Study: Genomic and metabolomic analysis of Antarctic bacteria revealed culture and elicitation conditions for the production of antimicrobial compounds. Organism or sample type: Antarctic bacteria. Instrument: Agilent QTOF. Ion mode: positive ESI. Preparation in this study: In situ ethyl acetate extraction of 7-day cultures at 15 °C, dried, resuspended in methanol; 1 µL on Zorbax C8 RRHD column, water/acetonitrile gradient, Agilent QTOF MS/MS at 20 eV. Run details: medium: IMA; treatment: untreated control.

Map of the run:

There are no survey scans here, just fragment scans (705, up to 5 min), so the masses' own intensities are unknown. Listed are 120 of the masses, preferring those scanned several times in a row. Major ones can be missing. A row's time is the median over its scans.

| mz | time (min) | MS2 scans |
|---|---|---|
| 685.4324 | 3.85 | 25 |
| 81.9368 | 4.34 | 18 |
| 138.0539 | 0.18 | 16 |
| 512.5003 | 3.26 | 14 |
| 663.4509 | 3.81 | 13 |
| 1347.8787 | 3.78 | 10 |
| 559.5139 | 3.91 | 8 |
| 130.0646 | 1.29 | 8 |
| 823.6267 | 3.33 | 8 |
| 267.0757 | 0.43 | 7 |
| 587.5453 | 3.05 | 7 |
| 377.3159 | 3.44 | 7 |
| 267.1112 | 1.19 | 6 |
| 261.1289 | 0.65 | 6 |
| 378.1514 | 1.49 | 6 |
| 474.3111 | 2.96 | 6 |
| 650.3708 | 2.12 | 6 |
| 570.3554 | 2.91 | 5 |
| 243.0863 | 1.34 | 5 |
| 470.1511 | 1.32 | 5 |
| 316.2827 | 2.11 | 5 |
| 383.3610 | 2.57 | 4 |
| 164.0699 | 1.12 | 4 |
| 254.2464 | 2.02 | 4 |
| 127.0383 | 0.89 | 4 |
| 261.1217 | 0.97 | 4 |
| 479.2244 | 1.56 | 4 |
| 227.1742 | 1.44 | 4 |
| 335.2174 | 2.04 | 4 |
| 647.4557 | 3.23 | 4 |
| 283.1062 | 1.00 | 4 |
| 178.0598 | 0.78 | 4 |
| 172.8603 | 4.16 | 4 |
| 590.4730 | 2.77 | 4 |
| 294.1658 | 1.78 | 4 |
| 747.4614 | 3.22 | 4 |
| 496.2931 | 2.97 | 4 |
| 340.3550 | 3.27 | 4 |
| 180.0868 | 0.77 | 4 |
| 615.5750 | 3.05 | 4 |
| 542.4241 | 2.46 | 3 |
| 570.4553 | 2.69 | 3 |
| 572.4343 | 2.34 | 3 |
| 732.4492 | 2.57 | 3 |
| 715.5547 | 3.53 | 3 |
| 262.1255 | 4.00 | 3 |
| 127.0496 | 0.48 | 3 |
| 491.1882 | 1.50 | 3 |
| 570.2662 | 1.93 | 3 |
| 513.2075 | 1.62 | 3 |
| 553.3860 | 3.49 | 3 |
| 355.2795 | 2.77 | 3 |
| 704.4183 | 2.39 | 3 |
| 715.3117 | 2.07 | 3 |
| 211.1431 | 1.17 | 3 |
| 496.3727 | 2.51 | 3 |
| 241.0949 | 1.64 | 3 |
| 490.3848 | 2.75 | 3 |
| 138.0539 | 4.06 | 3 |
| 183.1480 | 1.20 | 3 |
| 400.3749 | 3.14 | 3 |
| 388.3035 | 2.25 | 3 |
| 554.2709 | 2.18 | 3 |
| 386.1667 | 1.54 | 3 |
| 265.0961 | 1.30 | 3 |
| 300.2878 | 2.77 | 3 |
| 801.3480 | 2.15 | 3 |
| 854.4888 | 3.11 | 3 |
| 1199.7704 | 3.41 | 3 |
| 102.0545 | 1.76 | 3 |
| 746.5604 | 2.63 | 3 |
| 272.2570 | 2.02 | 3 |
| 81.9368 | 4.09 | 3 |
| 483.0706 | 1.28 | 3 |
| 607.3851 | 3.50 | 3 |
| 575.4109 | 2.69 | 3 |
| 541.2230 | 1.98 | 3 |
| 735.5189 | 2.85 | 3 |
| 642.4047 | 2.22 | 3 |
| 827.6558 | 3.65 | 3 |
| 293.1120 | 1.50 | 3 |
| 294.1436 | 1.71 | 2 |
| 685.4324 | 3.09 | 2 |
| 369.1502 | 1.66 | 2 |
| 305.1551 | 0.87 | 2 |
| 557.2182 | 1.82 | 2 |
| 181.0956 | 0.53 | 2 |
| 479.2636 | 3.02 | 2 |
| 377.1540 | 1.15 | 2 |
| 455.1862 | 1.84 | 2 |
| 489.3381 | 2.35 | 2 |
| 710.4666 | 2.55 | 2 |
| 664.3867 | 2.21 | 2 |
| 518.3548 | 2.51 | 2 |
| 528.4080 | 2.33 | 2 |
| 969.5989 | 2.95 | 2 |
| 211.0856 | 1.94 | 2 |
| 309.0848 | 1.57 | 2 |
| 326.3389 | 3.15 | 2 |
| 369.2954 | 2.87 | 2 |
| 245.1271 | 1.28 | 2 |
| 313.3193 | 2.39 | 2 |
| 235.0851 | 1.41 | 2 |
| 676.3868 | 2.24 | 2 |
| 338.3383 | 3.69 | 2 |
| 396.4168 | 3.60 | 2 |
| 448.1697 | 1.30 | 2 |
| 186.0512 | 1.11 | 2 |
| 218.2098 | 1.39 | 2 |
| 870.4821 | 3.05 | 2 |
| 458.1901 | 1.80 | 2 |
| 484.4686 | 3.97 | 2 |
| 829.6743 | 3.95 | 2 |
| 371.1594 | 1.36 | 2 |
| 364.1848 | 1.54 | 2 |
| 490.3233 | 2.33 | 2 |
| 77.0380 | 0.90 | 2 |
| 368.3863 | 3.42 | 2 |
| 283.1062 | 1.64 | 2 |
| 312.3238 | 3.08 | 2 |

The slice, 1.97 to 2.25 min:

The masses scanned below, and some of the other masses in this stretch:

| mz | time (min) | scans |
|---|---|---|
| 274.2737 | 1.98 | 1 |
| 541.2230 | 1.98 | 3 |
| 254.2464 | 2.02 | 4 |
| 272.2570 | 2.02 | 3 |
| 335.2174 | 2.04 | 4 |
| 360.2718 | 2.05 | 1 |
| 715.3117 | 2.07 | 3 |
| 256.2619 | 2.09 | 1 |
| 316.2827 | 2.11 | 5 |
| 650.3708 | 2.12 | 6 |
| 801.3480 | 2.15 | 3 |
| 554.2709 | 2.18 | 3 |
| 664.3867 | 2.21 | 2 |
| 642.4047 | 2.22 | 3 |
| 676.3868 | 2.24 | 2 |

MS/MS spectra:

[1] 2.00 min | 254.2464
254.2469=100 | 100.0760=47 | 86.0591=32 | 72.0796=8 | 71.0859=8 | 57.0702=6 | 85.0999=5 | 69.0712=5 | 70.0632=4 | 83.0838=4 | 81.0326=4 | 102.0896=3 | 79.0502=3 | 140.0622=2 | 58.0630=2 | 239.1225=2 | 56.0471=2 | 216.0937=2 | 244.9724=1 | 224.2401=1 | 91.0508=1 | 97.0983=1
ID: Composition C16H32NO+; not identified further. Confidence 0.99.
Peaks: 57.0702 C4H9+ (C12H23NO lost); 69.0712 C5H9+ (C11H23NO lost); 71.0859 C5H11+ (C11H21NO lost); 72.0796 C4H10N+ (C12H22O lost); 81.0326 C5H5O+; 83.0838 C6H11+ (C10H21NO lost); 85.0999 C6H13+ (C10H19NO lost); 86.0591 C4H8NO+ (C12H24 lost); 100.0760 C5H10NO+ (C11H22 lost); 102.0896 C5H12NO+ (C11H20 lost); 254.2469 C16H32NO+ (precursor)

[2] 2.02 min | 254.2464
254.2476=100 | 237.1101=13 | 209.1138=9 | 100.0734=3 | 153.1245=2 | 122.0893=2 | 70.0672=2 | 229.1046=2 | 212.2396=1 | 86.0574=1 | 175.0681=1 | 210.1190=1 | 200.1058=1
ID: Composition C16H32NO+; not identified further. This scan alone may not settle the call.

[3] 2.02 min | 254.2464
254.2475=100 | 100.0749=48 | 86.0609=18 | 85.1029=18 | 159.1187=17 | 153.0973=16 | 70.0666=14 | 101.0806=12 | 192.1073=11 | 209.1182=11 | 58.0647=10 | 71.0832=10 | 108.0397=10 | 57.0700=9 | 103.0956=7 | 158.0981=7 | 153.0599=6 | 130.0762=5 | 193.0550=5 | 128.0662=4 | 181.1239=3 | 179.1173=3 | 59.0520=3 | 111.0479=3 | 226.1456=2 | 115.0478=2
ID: Ion C16H32NO+, likely [M+H]+ of C16H31NO; structure open.

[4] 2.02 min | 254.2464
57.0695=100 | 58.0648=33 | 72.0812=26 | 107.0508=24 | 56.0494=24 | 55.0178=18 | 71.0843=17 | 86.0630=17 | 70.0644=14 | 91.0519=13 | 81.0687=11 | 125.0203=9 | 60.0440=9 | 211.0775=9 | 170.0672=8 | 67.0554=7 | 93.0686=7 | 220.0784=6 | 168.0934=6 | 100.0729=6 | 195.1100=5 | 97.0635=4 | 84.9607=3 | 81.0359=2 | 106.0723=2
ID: Ion C16H32NO+, likely [M+H]+ of C16H31NO; structure open. Confidence 0.81.
Peaks: 55.0178 C3H3O+ (C13H29N lost); 56.0494 C3H6N+ (C13H26O lost); 57.0695 C4H9+ (C12H23NO lost); 58.0648 C3H8N+ (C13H24O lost); 60.0440 C2H6NO+ (C14H26 lost); 67.0554 C5H7+ (C11H25NO lost); 70.0644 C4H8N+ (C12H24O lost); 71.0843 C5H11+ (C11H21NO lost); 72.0812 C4H10N+ (C12H22O lost); 81.0687 C6H9+ (C10H23NO lost); 93.0686 C7H9+; 97.0635 C6H9O+ (C10H23N lost)

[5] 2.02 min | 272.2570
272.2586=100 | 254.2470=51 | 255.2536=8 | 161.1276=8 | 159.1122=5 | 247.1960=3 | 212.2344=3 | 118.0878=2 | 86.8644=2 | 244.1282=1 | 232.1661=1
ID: Ion C16H34NO2+, likely [M+H]+ of C16H33NO2; structure open. Confidence 0.93.
Peaks: 212.2344 C14H30N+ (C2H4O2 lost); 254.2470 C16H32NO+ (H2O lost); 272.2586 C16H34NO2+ (precursor)

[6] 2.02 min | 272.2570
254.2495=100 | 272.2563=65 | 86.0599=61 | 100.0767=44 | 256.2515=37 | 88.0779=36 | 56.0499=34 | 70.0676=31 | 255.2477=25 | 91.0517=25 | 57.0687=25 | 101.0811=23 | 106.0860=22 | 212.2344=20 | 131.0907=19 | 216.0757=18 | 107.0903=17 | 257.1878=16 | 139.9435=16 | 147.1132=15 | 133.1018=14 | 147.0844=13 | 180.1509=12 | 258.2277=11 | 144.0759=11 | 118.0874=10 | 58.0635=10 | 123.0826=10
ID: Ion C16H34NO2+, likely [M+H]+ of C16H33NO2; structure open.

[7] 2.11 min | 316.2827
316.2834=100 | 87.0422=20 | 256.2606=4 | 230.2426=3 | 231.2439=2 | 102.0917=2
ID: Ion C18H38NO3+, likely [M+H]+ of C18H37NO3; structure open. Confidence 0.80.
Peaks: 87.0422 C4H7O2+; 102.0917 C5H12NO+; 256.2606 C16H34NO+ (C2H4O2 lost); 316.2834 C18H38NO3+ (precursor)

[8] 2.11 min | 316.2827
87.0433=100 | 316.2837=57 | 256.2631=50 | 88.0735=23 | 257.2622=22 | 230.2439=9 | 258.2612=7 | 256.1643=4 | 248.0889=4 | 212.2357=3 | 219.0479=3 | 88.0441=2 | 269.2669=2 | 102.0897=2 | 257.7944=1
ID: Composition C18H38NO3+; not identified further. This scan alone may not settle the call. Confidence 0.95.
Peaks: 87.0433 C4H7O2+; 256.2631 C16H34NO+ (C2H4O2 lost); 316.2837 C18H38NO3+ (precursor)

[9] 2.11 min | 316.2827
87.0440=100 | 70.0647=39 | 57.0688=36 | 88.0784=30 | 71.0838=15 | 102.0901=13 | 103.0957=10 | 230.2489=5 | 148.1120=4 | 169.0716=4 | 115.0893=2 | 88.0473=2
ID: Ion C18H38NO3+, likely [M+H]+ of C18H37NO3; structure open. This scan alone may not settle the call. Confidence 0.75.
Chance of each structure for C18H34O3 [M+NH4]+: FA 18:1+1O, CCCCCCCCC1OC1CCCCCCCC(=O)O, p=18%; none of these, p=82%
Peaks: 57.0688 C4H9+; 70.0647 C4H8N+; 71.0838 C5H11+; 87.0440 C4H7O2+; 102.0901 C5H12NO+; 148.1120 C10H14N+; 230.2489 C14H32NO+ (C4H6O2 lost)

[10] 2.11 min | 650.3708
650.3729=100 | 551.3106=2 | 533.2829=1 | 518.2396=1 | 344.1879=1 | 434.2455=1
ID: Ion C30H53N5NaO9+, likely [M+Na]+ of C30H53N5O9; structure open. This scan alone may not settle the call. Confidence 0.91.
Peaks: 518.2396 C25H37NNaO9+ (C5H16N4 lost); 551.3106 C27H43N4O8+; 650.3729 C30H53N5NaO9+ (precursor)

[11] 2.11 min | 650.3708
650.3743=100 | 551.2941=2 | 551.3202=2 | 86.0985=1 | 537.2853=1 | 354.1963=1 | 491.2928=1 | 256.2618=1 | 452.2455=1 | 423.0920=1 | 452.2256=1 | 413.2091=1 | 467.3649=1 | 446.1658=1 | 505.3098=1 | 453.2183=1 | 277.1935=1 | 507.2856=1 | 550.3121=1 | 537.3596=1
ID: Best ion formula, uncertain: C30H53N5NaO9+. Confidence 0.51.
Chance of each structure for C30H53N5O9 [M+Na]+: CCC(CC)NC(=O)NC(C(=O)NC(CC(=O)C(C)(C)C)C(=O)NC(CC(=O)O)C(=O)NC(CC(C)C)C(=O)O)C(C)(C)C, p=44%; none of these, p=56%
Peaks: 256.2618 C16H34NO+; 650.3743 C30H53N5NaO9+ (precursor)

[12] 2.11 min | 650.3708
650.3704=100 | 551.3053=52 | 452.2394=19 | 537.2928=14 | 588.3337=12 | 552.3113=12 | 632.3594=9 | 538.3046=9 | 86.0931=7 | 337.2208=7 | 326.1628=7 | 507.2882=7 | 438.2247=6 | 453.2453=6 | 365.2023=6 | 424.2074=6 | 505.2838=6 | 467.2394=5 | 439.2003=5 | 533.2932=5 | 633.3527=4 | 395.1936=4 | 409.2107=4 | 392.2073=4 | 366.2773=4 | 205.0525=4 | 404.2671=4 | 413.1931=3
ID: Best ion formula, uncertain: C30H53N5NaO9+. This scan alone may not settle the call. Confidence 0.78.
Chance of each structure for C30H53N5O9 [M+Na]+: CCC(CC)NC(=O)NC(C(=O)NC(CC(=O)C(C)(C)C)C(=O)NC(CC(=O)O)C(=O)NC(CC(C)C)C(=O)O)C(C)(C)C, p=31%; none of these, p=69%
Peaks: 395.1936 C18H27N4O6+; 438.2247 C21H32N3O7+; 439.2003 C19H32N2NaO8+; 632.3594 C30H51N5NaO8+ (H2O lost); 650.3704 C30H53N5NaO9+ (precursor)

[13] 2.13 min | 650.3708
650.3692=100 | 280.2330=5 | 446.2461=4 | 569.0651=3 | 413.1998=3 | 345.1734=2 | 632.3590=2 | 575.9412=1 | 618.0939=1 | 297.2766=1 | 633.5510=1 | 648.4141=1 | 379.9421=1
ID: Best ion formula, uncertain: C30H53N5NaO9+. This scan alone may not settle the call. Confidence 0.78.
Chance of each structure for C30H53N5O9 [M+Na]+: CCC(CC)NC(=O)NC(C(=O)NC(CC(=O)C(C)(C)C)C(=O)NC(CC(=O)O)C(=O)NC(CC(C)C)C(=O)O)C(C)(C)C, p=31%; none of these, p=69%
Peaks: 297.2766 C19H37O2+; 632.3590 C30H51N5NaO8+ (H2O lost); 650.3692 C30H53N5NaO9+ (precursor)

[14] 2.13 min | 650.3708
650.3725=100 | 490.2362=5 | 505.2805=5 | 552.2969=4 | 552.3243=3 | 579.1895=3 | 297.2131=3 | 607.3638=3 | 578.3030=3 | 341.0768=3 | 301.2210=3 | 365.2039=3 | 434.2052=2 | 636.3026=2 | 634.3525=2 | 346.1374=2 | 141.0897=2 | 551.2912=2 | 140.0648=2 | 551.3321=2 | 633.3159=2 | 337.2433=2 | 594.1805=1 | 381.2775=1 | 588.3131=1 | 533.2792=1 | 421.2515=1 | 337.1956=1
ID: Best ion formula, uncertain: C30H53N5NaO9+. This scan alone may not settle the call. Confidence 0.76.
Chance of each structure for C30H53N5O9 [M+Na]+: CCC(CC)NC(=O)NC(C(=O)NC(CC(=O)C(C)(C)C)C(=O)NC(CC(=O)O)C(=O)NC(CC(C)C)C(=O)O)C(C)(C)C, p=15%; none of these, p=85%
Peaks: 434.2052 C16H33N3NaO9+; 490.2362 C24H37NNaO8+ (C6H16N4O lost); 578.3030 C27H45N3NaO9+ (C3H8N2 lost); 607.3638 C29H52N4NaO8+ (HNCO lost); 650.3725 C30H53N5NaO9+ (precursor)

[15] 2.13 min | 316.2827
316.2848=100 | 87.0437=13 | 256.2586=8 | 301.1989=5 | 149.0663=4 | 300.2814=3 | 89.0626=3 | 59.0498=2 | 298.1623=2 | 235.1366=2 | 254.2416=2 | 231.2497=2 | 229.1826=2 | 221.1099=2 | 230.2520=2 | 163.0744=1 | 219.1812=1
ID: Composition C18H38NO3+; not identified further. This scan alone may not settle the call.

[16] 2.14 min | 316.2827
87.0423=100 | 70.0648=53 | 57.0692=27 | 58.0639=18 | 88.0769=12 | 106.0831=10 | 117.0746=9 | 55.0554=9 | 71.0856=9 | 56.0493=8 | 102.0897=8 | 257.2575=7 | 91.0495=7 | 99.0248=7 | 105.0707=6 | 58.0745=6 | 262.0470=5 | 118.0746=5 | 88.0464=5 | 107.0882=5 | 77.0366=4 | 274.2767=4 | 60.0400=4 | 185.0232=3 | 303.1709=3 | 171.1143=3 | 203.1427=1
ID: Ion C18H38NO3+, likely [M+H]+ of C18H37NO3; structure open. This scan alone may not settle the call. Confidence 0.75.
Chance of each structure for C18H34O3 [M+NH4]+: FA 18:1+1O, CCCCCCCCC1OC1CCCCCCCC(=O)O, p=18%; none of these, p=82%
Peaks: 55.0554 C4H7+; 56.0493 C3H6N+; 57.0692 C4H9+; 58.0639 C3H8N+; 70.0648 C4H8N+; 71.0856 C5H11+; 87.0423 C4H7O2+; 88.0769 C4H10NO+; 102.0897 C5H12NO+; 105.0707 C8H9+

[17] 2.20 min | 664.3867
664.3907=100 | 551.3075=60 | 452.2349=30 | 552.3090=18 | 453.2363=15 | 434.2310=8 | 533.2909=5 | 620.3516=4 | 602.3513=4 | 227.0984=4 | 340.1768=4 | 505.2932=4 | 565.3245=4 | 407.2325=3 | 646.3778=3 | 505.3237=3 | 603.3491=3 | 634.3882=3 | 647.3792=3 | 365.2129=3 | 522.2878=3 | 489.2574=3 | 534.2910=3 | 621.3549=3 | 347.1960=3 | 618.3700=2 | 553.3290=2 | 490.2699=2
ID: Best ion formula, uncertain: C31H55N5NaO9+. This ion alone may not settle the call. Confidence 0.77.
Peaks: 407.2325 C16H36N2NaO8+; 533.2909 C25H42N4NaO7+ (C6H13NO2 lost); 620.3516 C30H51N3NaO9+ (CH4N2 lost); 646.3778 C31H53N5NaO8+ (H2O lost); 664.3907 C31H55N5NaO9+ (precursor)

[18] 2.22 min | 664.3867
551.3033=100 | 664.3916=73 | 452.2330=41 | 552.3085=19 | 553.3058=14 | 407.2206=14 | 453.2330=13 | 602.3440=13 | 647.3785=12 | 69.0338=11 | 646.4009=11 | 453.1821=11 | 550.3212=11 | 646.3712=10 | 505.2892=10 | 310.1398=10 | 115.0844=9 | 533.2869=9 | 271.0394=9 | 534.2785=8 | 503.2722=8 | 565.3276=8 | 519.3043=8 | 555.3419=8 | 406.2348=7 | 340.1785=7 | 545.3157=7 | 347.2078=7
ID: Best ion formula, uncertain: C31H55N5NaO9+. This ion alone may not settle the call. Confidence 0.77.
Peaks: 69.0338 C4H5O+; 406.2348 C21H32N3O5+; 407.2206 C17H36NaO9+; 602.3440 C30H49N3NaO8+ (CH6N2O lost); 646.3712 C31H53N5NaO8+ (H2O lost); 664.3916 C31H55N5NaO9+ (precursor)

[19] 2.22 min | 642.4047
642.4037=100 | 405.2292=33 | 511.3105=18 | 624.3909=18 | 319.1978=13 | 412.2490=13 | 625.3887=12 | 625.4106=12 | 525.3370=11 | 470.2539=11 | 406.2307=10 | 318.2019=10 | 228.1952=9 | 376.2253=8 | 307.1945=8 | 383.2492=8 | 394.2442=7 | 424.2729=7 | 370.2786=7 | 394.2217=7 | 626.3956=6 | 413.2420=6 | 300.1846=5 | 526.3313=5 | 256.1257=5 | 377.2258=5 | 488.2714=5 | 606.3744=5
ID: Ion C31H56N5O9+, likely [M+H]+ of C31H55N5O9; structure open. Confidence 0.75.
Chance of each structure for C31H55N5O9 [M+H]+: Stephensiolide D, CCCCCCCCCC(=O)NC1C(=O)NC(CO)C(=O)NC(CO)C(=O)NC(C(C)C)C(=O)NC(C(C)CC)C(=O)OC1C, p=38%; none of these, p=62%
Peaks: 228.1952 C13H26NO2+; 300.1846 C9H26N5O6+; 307.1945 C12H27N4O5+; 318.2019 C14H28N3O5+; 370.2786 C18H36N5O3+; 376.2253 C20H30N3O4+; 377.2258 C17H33N2O7+; 394.2217 C21H32NO6+; 412.2490 C18H38NO9+; 413.2420 C19H33N4O6+; 424.2729 C17H38N5O7+; 488.2714 C21H38N5O8+ (C10H18O lost); 526.3313 C28H48NO8+ (C3H8N4O lost); 624.3909 C31H54N5O8+ (H2O lost); 642.4037 C31H56N5O9+ (precursor)

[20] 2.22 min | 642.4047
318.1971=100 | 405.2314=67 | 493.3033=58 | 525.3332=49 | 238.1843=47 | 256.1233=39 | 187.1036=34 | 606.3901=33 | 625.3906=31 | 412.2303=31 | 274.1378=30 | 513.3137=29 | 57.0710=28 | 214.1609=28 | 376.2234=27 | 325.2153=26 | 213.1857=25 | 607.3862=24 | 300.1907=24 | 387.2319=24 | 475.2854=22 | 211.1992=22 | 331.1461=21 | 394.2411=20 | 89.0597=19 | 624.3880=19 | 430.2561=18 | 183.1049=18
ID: Best ion formula, uncertain: C31H56N5O9+. Confidence 0.67.
Chance of each structure for C31H55N5O9 [M+H]+: Stephensiolide D, CCCCCCCCCC(=O)NC1C(=O)NC(CO)C(=O)NC(CO)C(=O)NC(C(C)C)C(=O)NC(C(C)CC)C(=O)OC1C, p=38%; CCCCCCC1OC(=O)CN=C(O)C(C(C)O)N=C(O)C(CO)N=C(O)C(C(C)C)N=C(O)C(CC(C)C)N(C)C(=O)C1C, p=8%; none of these, p=54%
Peaks: 57.0710 C4H9+; 213.1857 C13H25O2+; 238.1843 C8H24N5O3+; 256.1233 C6H18N5O6+; 274.1378 C11H20N3O5+; 300.1907 C14H26N3O4+; 318.1971 C21H24N3+; 325.2153 C22H29O2+; 376.2234 C20H30N3O4+; 387.2319 C15H35N2O9+; 405.2314 C17H33N4O7+; 430.2561 C20H36N3O7+; 475.2854 C24H43O9+ (C7H13N5 lost); 513.3137 C26H45N2O8+ (C5H11N3O lost); 606.3901 C31H52N5O7+ (2 H2O lost)

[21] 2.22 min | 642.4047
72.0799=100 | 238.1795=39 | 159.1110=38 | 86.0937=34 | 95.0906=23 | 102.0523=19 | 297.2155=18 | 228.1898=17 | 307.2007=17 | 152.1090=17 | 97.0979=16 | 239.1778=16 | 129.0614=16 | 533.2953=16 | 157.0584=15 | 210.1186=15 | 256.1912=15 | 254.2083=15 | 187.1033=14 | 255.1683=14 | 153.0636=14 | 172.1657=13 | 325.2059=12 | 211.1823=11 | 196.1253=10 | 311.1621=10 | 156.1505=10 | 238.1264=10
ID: Best ion formula, uncertain: C31H56N5O9+. Confidence 0.63.
Chance of each structure for C31H55N5O9 [M+H]+: Stephensiolide D, CCCCCCCCCC(=O)NC1C(=O)NC(CO)C(=O)NC(CO)C(=O)NC(C(C)C)C(=O)NC(C(C)CC)C(=O)OC1C, p=38%; none of these, p=62%
Peaks: 72.0799 C4H10N+; 210.1186 C5H16N5O4+; 238.1264 C9H20NO6+; 238.1795 C14H24NO2+; 239.1778 C18H23+; 255.1683 C13H23N2O3+; 256.1912 C14H26NO3+; 297.2155 C16H29N2O3+; 307.2007 C17H27N2O3+; 325.2059 C12H29N4O6+

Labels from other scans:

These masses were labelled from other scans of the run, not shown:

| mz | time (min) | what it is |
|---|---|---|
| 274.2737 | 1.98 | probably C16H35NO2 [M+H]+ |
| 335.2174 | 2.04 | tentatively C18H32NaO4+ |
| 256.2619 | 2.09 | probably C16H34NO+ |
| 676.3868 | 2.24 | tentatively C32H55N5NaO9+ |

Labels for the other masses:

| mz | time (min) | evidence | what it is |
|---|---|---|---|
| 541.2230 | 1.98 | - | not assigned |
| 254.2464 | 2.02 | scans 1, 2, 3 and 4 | probably C16H31NO [M+H]+ |
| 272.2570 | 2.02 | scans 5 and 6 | probably C16H33NO2 [M+H]+ |
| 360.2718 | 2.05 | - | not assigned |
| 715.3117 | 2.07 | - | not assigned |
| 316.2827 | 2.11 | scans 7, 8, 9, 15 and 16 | probably C18H37NO3 [M+H]+ |
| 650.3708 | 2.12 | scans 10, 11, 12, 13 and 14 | probably C30H53N5O9 [M+Na]+ |
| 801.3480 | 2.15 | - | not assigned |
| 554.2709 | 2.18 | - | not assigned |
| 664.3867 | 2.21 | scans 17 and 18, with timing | probably [M+Na]+ of the molecule that gives 642.4047 (C31H55N5O9) |
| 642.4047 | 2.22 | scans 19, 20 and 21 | probably C31H55N5O9 [M+H]+ |

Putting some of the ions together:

- At 2.22 min, 2 masses probably come from one molecule, C31H55N5O9: 642.4047 [M+H]+ and 664.3867 [M+Na]+.